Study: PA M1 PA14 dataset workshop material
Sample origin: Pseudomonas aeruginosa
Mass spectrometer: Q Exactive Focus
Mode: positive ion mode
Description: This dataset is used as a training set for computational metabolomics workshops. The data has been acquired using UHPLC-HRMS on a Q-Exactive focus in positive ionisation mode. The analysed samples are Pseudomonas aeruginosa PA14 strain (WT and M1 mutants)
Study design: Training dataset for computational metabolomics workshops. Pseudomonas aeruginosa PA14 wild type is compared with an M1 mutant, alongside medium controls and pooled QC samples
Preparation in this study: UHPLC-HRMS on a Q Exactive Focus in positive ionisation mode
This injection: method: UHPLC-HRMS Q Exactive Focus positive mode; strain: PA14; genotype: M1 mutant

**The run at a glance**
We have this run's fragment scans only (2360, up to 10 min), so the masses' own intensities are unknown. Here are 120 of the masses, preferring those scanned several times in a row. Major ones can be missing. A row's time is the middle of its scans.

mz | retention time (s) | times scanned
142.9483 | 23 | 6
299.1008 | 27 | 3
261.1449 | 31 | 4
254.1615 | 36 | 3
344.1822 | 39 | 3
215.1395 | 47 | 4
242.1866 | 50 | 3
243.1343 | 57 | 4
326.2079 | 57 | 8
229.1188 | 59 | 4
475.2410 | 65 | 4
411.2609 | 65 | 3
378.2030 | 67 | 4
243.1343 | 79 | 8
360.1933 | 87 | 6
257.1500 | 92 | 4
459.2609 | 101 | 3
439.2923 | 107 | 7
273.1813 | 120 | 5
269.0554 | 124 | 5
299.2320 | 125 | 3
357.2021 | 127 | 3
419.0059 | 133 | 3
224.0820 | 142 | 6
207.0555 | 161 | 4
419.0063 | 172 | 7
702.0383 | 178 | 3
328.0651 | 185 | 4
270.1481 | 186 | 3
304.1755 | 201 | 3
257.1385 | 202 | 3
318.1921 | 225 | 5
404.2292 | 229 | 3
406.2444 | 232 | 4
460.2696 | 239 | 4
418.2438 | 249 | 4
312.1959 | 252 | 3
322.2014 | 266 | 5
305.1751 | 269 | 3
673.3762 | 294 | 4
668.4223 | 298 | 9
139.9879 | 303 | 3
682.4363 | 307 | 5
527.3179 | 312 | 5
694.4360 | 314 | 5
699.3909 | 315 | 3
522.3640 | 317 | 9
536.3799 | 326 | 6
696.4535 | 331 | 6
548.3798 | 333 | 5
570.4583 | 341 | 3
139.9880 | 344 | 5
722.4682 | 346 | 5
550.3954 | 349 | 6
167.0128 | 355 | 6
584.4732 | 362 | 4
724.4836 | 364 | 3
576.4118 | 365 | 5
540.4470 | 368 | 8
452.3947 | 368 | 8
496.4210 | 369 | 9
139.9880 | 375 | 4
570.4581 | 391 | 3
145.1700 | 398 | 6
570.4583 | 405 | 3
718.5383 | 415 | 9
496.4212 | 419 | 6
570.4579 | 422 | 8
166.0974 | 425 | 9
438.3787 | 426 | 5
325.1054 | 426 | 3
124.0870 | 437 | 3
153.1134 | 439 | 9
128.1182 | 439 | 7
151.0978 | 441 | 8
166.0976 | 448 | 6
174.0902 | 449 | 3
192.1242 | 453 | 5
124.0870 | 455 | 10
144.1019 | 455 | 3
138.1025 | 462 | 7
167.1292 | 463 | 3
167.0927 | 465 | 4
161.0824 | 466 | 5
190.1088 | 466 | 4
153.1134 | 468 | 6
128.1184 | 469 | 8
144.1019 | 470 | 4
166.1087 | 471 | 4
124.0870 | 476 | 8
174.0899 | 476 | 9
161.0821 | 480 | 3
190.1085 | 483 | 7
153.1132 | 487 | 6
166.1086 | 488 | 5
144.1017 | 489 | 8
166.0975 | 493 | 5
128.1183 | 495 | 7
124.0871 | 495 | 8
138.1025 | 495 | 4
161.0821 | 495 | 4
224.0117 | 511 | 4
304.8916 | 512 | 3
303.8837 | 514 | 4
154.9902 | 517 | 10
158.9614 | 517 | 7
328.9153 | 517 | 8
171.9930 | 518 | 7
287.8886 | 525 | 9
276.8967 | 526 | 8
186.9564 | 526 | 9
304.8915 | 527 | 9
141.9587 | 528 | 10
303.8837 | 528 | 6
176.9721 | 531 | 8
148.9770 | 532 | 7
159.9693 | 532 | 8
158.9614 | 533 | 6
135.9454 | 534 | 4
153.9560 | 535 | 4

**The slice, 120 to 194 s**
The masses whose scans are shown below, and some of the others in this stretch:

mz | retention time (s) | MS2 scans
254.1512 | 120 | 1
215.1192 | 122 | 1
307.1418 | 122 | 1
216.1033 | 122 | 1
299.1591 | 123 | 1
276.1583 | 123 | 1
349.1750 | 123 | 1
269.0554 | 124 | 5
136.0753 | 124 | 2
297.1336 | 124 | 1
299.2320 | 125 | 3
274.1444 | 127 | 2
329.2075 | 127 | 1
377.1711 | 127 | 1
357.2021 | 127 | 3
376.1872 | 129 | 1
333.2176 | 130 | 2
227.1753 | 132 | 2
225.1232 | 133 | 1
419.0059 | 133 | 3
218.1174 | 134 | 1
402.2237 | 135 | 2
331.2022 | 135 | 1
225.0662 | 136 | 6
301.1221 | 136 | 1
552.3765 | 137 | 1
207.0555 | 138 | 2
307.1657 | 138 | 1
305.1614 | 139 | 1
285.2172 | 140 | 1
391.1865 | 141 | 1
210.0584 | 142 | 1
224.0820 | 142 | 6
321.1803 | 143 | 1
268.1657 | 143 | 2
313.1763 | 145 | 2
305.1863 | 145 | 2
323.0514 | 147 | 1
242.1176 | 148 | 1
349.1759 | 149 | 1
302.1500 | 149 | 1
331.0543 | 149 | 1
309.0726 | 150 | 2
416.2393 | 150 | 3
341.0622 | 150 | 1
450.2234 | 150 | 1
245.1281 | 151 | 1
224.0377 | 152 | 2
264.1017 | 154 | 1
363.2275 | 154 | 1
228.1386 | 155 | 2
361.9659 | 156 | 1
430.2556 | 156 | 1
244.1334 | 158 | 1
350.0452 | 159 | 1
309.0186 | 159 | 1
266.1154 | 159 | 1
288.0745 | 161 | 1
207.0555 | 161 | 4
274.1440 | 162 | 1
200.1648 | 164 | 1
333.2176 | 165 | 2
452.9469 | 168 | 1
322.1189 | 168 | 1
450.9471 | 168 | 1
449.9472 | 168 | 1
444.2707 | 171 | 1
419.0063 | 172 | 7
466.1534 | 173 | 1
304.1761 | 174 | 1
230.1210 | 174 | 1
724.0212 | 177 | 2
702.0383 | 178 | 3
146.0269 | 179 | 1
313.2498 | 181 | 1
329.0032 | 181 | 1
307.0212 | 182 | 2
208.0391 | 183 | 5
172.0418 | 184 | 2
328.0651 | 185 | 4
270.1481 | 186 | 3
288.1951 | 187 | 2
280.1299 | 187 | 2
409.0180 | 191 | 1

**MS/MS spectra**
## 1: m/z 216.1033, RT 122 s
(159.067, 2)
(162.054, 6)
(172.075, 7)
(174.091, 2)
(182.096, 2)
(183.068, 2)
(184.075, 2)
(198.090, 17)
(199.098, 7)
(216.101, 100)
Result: Unknown.

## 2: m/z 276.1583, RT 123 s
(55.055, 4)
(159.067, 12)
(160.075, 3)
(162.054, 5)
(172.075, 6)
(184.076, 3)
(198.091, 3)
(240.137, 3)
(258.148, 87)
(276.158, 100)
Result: Precursor loses H2O to 258.148. Fragments with one fitting formula: 159.067 C8H7N4+.

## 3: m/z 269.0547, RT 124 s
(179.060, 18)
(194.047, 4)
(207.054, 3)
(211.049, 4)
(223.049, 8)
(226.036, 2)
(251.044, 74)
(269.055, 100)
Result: Precursor loses H2O to 251.044, CH2O2 to 223.049.

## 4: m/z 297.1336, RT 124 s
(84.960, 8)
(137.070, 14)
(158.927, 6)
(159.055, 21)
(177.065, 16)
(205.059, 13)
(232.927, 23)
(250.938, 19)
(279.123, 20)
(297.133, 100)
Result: Precursor loses H2O to 279.123.

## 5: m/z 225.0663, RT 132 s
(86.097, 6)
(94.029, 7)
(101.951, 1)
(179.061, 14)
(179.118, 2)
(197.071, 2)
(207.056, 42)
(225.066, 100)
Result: Likely phenazine-1-carboxylic acid, O=C(O)c1cccc2nc3ccccc3nc12 (C13H8N2O2, [M+H]+). Class: Diazanaphthalenes.
Peaks:
  225.066 precursor
  207.056 C13H7N2O+ loss of H2O
  179.061 C12H7N2+ loss of CH2O2
  94.029 C5H4NO+
Structure candidates for C13H8N2O2 [M+H]+, most likely first:
  phenazine-1-carboxylic acid, O=C(O)c1cccc2nc3ccccc3nc12 0.87
  other 0.13

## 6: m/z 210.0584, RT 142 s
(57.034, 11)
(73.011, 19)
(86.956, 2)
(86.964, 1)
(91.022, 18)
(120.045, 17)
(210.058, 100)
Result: Tentatively Aerugine, OCC1CSC(c2ccccc2O)=N1 or a related isomer (C10H11NO2S, [M+H]+). Class: Phenols.
Peaks:
  210.058 precursor
  120.045 C7H6NO+ loss of C3H6OS
  91.022 C3H7OS+
  73.011 C3H5S+
  57.034 C3H5O+
Structure candidates for C10H11NO2S [M+H]+, most likely first:
  Aerugine, OCC1CSC(c2ccccc2O)=N1 0.45
  other 0.55

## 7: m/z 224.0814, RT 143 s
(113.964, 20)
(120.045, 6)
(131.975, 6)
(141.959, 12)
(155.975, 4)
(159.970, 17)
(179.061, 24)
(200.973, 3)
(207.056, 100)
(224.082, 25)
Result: Tentatively phenazine-1-carboxamide, NC(=O)c1cccc2nc3ccccc3nc12 (C13H9N3O, [M+H]+). Class: Diazanaphthalenes.
Peaks:
  224.082 precursor
  207.056 C13H7N2O+ loss of NH3
  179.061 C12H7N2+ loss of CH3NO
  120.045 C7H6NO+
Structure candidates for C13H9N3O [M+H]+, most likely first:
  phenazine-1-carboxamide, NC(=O)c1cccc2nc3ccccc3nc12 0.65
  other 0.35

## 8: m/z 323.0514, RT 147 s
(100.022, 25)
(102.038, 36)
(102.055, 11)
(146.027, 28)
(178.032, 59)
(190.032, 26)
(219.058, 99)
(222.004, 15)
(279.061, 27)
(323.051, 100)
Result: Ion formula C14H15N2O3S2+; adduct and structure open. Class: Carboxylic acids and derivatives.
Peaks:
  323.051 precursor
  222.004 C10H8NOS2+
  178.032 C9H8NOS+
  146.027 C5H8NO2S+
  102.055 C4H8NO2+
  102.038 C4H8NS+
  100.022 C4H6NS+

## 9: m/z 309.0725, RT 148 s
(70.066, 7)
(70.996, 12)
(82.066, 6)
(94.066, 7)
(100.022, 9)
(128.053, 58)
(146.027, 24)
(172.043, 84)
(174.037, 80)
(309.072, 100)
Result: Tentatively CN1C(C(=O)O)CSC1C1CSC(c2ccccc2)=N1 (C14H16N2O2S2, [M+H]+). Class: Carboxylic acids and derivatives.
Peaks:
  309.072 precursor
  174.037 C10H8NS+
  172.043 C7H10NO2S+
  146.027 C5H8NO2S+
  128.053 C6H10NS+
  100.022 C4H6NS+
  94.066 C6H8N+
  82.066 C5H8N+
  70.996 C3H3S+
  70.066 C4H8N+
Structure candidates for C14H16N2O2S2 [M+H]+, most likely first:
  CN1C(C(=O)O)CSC1C1CSC(c2ccccc2)=N1 0.60
  other 0.40

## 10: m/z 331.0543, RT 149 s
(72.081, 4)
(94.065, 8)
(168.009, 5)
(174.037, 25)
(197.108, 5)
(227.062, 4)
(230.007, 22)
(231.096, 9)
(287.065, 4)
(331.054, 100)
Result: Elutes with scan 9, and together they fit one molecule, C14H16N2O2S2, as [M+H]+ there and [M+Na]+ here. Tentatively CN1C(C(=O)O)CSC1C1CSC(c2ccccc2)=N1 (C14H16N2O2S2, [M+Na]+). Class: Carboxylic acids and derivatives. This ion alone may not settle the call.
Peaks:
  331.054 precursor
  287.065 C13H16N2NaS2+ loss of CO2
  231.096 C13H15N2S+ loss of CHNaO2S
  230.007 C10H9NNaS2+
  227.062 C11H12N2NaS+
  197.108 C13H13N2+
  174.037 C10H8NS+
  94.065 C6H8N+
  72.081 C4H10N+

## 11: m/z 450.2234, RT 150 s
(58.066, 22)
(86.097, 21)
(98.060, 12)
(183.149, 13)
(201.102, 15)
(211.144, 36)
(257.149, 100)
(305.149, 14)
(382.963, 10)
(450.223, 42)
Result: Tentative composition C22H32N3O7+. Class: Carboxylic acids and derivatives.
Peaks:
  450.223 precursor
  257.149 C12H21N2O4+
  211.144 C11H19N2O2+
  201.102 C12H13N2O+
  183.149 C10H19N2O+
  98.060 C5H8NO+
  86.097 C5H12N+
  58.066 C3H8N+

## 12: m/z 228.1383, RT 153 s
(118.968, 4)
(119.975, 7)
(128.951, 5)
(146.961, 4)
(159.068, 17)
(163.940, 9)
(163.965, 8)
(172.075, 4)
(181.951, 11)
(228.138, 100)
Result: Tentative composition C15H18NO+. This scan alone may not settle the call.

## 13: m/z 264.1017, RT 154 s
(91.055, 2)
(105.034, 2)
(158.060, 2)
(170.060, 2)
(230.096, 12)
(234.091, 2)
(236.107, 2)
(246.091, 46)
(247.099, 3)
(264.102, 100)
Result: Ion formula C17H14NO2+; adduct and structure open.

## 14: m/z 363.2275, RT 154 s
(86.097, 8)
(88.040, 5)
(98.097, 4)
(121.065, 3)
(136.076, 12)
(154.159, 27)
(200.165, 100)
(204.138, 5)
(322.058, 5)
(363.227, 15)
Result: Tentative composition C20H31N2O4+.
Peaks:
  363.227 precursor
  200.165 C11H22NO2+
  154.159 C10H20N+
  136.076 C8H10NO+
  88.040 C3H6NO2+
  86.097 C5H12N+

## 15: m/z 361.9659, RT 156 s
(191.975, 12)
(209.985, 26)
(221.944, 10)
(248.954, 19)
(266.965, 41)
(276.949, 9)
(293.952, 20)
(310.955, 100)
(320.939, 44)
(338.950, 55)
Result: Reads as iron adduct ion (FeC13H10N2O5S+).

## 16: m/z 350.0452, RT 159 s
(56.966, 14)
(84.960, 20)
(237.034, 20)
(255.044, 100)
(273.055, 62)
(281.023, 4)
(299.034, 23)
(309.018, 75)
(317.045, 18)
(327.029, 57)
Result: Reads as iron adduct ion (FeC15H18O6+).

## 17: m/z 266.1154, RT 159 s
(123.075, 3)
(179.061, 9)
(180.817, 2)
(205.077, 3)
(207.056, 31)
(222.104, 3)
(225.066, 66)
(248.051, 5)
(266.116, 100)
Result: Ion formula C15H17NNaO2+; adduct and structure open. This ion alone may not settle the call.

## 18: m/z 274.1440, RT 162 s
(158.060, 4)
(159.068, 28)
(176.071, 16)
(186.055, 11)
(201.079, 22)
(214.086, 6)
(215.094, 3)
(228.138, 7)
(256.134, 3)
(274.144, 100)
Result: Ion C16H20NO3+, likely [M+H]+ of C16H19NO3; structure open.
Peaks:
  274.144 precursor
  256.134 C16H18NO2+ loss of H2O
  228.138 C15H18NO+ loss of CH2O2
  215.094 C13H13NO2+•
  214.086 C13H12NO2+ loss of C3H8O
  201.079 C12H11NO2+•
  186.055 C11H8NO2+ loss of C5H12O
  176.071 C10H10NO2+ loss of C6H10O
  159.068 C10H9NO+•
  158.060 C10H8NO+
Structure candidates for C16H19NO3 [M+H]+, most likely first:
  CCCCCC(=O)Cc1cc(=O)c2ccccc2n1O (in silico) 0.10
  other 0.90

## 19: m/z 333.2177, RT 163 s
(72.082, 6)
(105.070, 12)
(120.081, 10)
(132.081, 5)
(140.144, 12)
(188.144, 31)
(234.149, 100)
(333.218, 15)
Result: Ion C19H29N2O3+, likely [M+H]+ of C19H28N2O3; structure open. Class: Carboxylic acids and derivatives.
Peaks:
  333.218 precursor
  234.149 C14H20NO2+ loss of C5H9NO
  188.144 C13H18N+
  140.144 C9H18N+
  132.081 C9H10N+
  120.081 C8H10N+
  105.070 C8H9+
  72.082 C4H10N+
Structure candidates for C19H28N2O3 [M+H]+, most likely first:
  CC(C)CC(NC(Cc1ccccc1)C(=O)O)C(=O)N1CCCC1 (in silico) 0.15
  CC(C)CC(NC(Cc1ccccc1)C(=O)N1CCCC1)C(=O)O (in silico) 0.03
  other 0.82

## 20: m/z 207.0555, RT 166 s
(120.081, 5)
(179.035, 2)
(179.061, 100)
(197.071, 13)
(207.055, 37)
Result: Best structure, with high confidence: phenazine-1-carboxylic acid, O=C(O)c1cccc2nc3ccccc3nc12 (C13H8N2O2, [M+H-H2O]+).
Peaks:
  207.055 precursor
  179.061 C12H7N2+ loss of CO
Structure candidates for C13H8N2O2 [M+H-H2O]+, most likely first:
  phenazine-1-carboxylic acid, O=C(O)c1cccc2nc3ccccc3nc12 0.94
  other 0.06

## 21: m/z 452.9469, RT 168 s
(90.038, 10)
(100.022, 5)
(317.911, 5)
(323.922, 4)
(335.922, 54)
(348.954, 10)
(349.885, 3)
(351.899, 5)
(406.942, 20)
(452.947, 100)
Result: Reads as inorganic or metal-containing ion.

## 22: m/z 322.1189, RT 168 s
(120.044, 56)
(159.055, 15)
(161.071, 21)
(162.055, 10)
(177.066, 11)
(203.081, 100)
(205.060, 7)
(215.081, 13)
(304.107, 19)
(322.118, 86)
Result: Ion C18H16N3O3+, likely [M+H]+ of C18H15N3O3; structure open.
Peaks:
  322.118 precursor
  203.081 C11H11N2O2+
  177.066 C9H9N2O2+
  162.055 C9H8NO2+
  161.071 C9H9N2O+
  159.055 C9H7N2O+
  120.044 C7H6NO+

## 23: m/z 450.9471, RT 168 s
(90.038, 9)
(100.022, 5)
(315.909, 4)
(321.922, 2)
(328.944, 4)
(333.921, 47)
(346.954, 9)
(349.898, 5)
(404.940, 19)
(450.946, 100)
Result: Reads as inorganic or metal-containing ion.

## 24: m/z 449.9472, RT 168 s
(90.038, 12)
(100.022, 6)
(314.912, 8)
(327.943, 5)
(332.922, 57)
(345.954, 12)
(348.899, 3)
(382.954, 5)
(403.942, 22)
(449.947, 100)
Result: Reads as inorganic or metal-containing ion.

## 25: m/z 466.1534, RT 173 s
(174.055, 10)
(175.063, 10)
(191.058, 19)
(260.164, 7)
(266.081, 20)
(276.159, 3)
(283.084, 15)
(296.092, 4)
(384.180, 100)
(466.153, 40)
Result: Tentative composition C26H20N5O4+. This ion alone may not settle the call. Much of the strong signal is not assigned to this ion.

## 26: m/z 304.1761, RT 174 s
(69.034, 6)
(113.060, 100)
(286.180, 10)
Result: Tentatively C=C(C)C(=O)OCCOCCOCCOC(=O)C(=C)C (C14H22O6, [M+NH4]+). Class: Carboxylic acids and derivatives.
Peaks:
  113.060 C6H9O2+
  69.034 C4H5O+
Structure candidates for C14H22O6 [M+NH4]+, most likely first:
  C=C(C)C(=O)OCCOCCOCCOC(=O)C(=C)C 0.63
  C=C(C)C(=O)OC(C)OC(C)OC(C)OC(=O)C(=C)C 0.04
  other 0.33

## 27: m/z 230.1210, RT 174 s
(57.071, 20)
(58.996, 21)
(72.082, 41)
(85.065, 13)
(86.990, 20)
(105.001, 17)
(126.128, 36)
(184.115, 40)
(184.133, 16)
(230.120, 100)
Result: Ion formula C11H20NO2S+; adduct and structure open. Class: Carboxylic acids and derivatives.
Peaks:
  230.120 precursor
  184.133 C10H18NO2+ loss of CH2S
  184.115 C10H18NS+ loss of CH2O2
  126.128 C8H16N+
  105.001 C3H5O2S+
  86.990 C3H3OS+
  85.065 C5H9O+
  72.082 C4H10N+
  58.996 C2H3S+
  57.071 C4H9+
Structure candidates, most likely first:
  CCCCCCCC1=NC(C(=O)O)CS1 as [M+H]+ (in silico) 0.14
  2-(octanoylamino)-3-sulfanylpropanoic acid, CCCCCCCC(=O)NC(CS)C(=O)O as [M+H-H2O]+ (in silico) 0.03
  other 0.83

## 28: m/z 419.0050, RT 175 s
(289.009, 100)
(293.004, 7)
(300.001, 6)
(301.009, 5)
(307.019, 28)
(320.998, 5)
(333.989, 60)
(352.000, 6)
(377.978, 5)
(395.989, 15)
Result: Reads as iron adduct ion (FeC17H15O9+).

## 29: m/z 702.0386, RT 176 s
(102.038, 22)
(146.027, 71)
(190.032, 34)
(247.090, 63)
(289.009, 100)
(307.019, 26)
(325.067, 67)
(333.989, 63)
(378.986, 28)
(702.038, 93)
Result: No confident match or formula.

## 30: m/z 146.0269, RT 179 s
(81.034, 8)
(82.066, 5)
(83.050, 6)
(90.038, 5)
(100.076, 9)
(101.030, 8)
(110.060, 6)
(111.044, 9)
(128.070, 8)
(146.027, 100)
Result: Fragments with one fitting formula: 83.050 C5H7O+, 82.066 C5H8N+, 81.034 C5H5O+.

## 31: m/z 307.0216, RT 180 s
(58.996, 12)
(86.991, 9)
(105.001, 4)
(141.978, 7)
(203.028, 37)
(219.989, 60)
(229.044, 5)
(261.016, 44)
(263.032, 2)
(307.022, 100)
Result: Tentatively O=C(O)C1CSC(c2csc(-c3ccccc3O)n2)=N1 (C13H10N2O3S2, [M+H]+). Class: Carboxylic acids and derivatives.
Peaks:
  307.022 precursor
  261.016 C12H9N2OS2+ loss of CH2O2
  229.044 C12H9N2OS+ loss of CH2O2S
  219.989 C10H6NOS2+ loss of C3H5NO2
  203.028 C10H7N2OS+
  141.978 C5H4NS2+
  105.001 C3H5O2S+
  86.991 C3H3OS+
  58.996 C2H3S+
Structure candidates for C13H10N2O3S2 [M+H]+, most likely first:
  O=C(O)C1CSC(c2csc(-c3ccccc3O)n2)=N1 0.55
  C=COc1ccc2nc(C3=NC(C(=O)O)CS3)sc2c1 0.06
  O=C(O)C1CSC(C=Cc2nc3ccc(O)cc3s2)=N1 0.03
  other 0.36

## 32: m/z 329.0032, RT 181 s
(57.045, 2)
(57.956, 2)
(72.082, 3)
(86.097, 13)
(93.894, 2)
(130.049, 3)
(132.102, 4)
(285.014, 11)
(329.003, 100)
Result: Comes out with scan 31, and the two masses fit one molecule, C13H10N2O3S2, as [M+H]+ there and [M+Na]+ here. So this ion is probably C13H10N2NaO3S2+.

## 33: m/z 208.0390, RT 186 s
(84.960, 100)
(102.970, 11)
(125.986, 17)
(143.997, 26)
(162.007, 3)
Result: Reads as calcium adduct ion (CaC7H10N3O2+).

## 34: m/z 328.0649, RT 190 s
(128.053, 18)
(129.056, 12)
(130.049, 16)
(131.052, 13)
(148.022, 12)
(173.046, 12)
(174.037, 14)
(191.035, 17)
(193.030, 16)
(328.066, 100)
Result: Not annotated.

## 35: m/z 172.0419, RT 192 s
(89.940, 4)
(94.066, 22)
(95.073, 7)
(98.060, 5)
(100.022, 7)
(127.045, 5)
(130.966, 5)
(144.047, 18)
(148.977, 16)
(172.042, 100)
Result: Ion formula C7H10NO2S+; adduct and structure open.
Peaks:
  172.042 precursor
  144.047 C6H10NOS+ loss of CO
  100.022 C4H6NS+ loss of C3H4O2
  98.060 C5H8NO+ loss of C2H2OS
  94.066 C6H8N+ loss of CH2O2S

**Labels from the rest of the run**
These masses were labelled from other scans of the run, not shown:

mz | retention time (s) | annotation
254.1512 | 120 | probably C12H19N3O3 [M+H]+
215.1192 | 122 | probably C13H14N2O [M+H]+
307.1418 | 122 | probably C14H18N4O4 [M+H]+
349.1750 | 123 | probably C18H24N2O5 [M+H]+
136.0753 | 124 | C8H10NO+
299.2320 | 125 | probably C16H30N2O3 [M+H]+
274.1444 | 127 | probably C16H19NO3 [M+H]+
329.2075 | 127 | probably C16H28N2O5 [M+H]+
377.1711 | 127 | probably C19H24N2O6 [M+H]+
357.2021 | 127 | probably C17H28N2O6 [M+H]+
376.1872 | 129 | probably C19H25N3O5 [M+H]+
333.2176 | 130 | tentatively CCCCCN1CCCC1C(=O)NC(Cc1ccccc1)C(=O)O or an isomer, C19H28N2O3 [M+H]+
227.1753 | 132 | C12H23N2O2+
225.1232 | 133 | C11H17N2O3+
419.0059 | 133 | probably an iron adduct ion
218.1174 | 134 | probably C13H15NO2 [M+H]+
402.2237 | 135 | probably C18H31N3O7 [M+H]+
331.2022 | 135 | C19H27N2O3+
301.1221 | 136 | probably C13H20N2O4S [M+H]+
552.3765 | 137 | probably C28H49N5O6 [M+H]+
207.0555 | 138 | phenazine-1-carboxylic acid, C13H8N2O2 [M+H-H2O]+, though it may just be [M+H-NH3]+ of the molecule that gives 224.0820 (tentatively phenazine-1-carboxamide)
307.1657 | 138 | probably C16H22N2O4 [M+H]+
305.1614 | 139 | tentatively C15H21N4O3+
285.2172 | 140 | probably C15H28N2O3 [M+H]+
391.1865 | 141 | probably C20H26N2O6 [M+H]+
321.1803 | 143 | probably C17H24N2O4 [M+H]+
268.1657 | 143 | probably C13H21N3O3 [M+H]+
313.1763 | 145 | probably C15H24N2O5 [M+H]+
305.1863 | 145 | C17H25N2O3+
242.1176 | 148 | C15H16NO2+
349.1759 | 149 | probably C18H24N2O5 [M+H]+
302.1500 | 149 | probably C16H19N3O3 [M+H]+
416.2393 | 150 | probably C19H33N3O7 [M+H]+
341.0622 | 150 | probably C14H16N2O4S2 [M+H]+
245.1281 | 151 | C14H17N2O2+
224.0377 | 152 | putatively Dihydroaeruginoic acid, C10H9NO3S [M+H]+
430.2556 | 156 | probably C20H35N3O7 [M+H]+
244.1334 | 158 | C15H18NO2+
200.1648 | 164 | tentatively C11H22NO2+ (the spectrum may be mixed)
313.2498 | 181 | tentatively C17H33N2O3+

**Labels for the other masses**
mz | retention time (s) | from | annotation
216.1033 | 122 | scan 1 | unlabelled
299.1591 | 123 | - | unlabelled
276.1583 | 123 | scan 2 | unlabelled
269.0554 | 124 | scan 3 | unlabelled
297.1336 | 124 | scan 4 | unlabelled
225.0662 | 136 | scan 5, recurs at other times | likely phenazine-1-carboxylic acid, C13H8N2O2 [M+H]+ (perhaps background, or a peak's tail)
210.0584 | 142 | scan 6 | tentatively Aerugine or an isomer, C10H11NO2S [M+H]+
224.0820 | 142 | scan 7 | tentatively phenazine-1-carboxamide, C13H9N3O [M+H]+
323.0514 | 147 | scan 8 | C14H15N2O3S2+
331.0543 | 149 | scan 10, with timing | probably [M+Na]+ of the molecule that gives 309.0726 (tentatively CN1C(C(=O)O)CSC1C1CSC(c2ccccc2)=N1)
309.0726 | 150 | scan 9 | tentatively CN1C(C(=O)O)CSC1C1CSC(c2ccccc2)=N1, C14H16N2O2S2 [M+H]+
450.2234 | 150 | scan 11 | tentatively C22H32N3O7+
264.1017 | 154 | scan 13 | probably C17H14NO2+
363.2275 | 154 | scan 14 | tentatively C20H31N2O4+
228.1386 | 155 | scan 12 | tentatively C15H18NO+
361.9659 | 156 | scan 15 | probably an iron adduct ion
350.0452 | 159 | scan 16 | probably an iron adduct ion
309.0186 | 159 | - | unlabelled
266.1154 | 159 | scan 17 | probably C15H17NNaO2+
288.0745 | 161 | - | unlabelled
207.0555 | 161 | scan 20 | phenazine-1-carboxylic acid, C13H8N2O2 [M+H-H2O]+
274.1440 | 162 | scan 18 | probably C16H19NO3 [M+H]+
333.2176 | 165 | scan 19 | probably C19H28N2O3 [M+H]+
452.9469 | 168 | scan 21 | probably an inorganic or metal-containing ion
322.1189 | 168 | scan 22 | probably C18H15N3O3 [M+H]+
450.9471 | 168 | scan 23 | probably an inorganic or metal-containing ion
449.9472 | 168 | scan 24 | probably an inorganic or metal-containing ion
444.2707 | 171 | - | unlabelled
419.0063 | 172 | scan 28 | probably an iron adduct ion
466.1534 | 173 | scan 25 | tentatively C26H20N5O4+ (the spectrum may be mixed)
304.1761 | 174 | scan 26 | tentatively C=C(C)C(=O)OCCOCCOCCOC(=O)C(=C)C, C14H22O6 [M+NH4]+, usually a lab contaminant
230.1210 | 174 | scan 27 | C11H20NO2S+
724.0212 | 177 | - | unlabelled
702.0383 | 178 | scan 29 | unlabelled
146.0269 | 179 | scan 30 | unlabelled
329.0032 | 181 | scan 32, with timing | probably [M+Na]+ of the molecule that gives 307.0212 (tentatively O=C(O)C1CSC(c2csc(-c3ccccc3O)n2)=N1)
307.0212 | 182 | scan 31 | tentatively O=C(O)C1CSC(c2csc(-c3ccccc3O)n2)=N1, C13H10N2O3S2 [M+H]+
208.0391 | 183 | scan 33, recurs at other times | probably a calcium adduct ion (perhaps background, or a peak's tail)
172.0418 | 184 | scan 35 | C7H10NO2S+
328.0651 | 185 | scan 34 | unlabelled
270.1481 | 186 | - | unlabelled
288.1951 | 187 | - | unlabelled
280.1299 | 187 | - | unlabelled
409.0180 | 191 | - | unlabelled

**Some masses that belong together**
- At 150 s, 2 masses probably come from one molecule, tentatively CN1C(C(=O)O)CSC1C1CSC(c2ccccc2)=N1 (C14H16N2O2S2): 309.0726 [M+H]+ and 331.0543 [M+Na]+.
- At 182 s, 2 masses probably come from one molecule, tentatively O=C(O)C1CSC(c2csc(-c3ccccc3O)n2)=N1 (C13H10N2O3S2): 307.0212 [M+H]+ and 329.0032 [M+Na]+.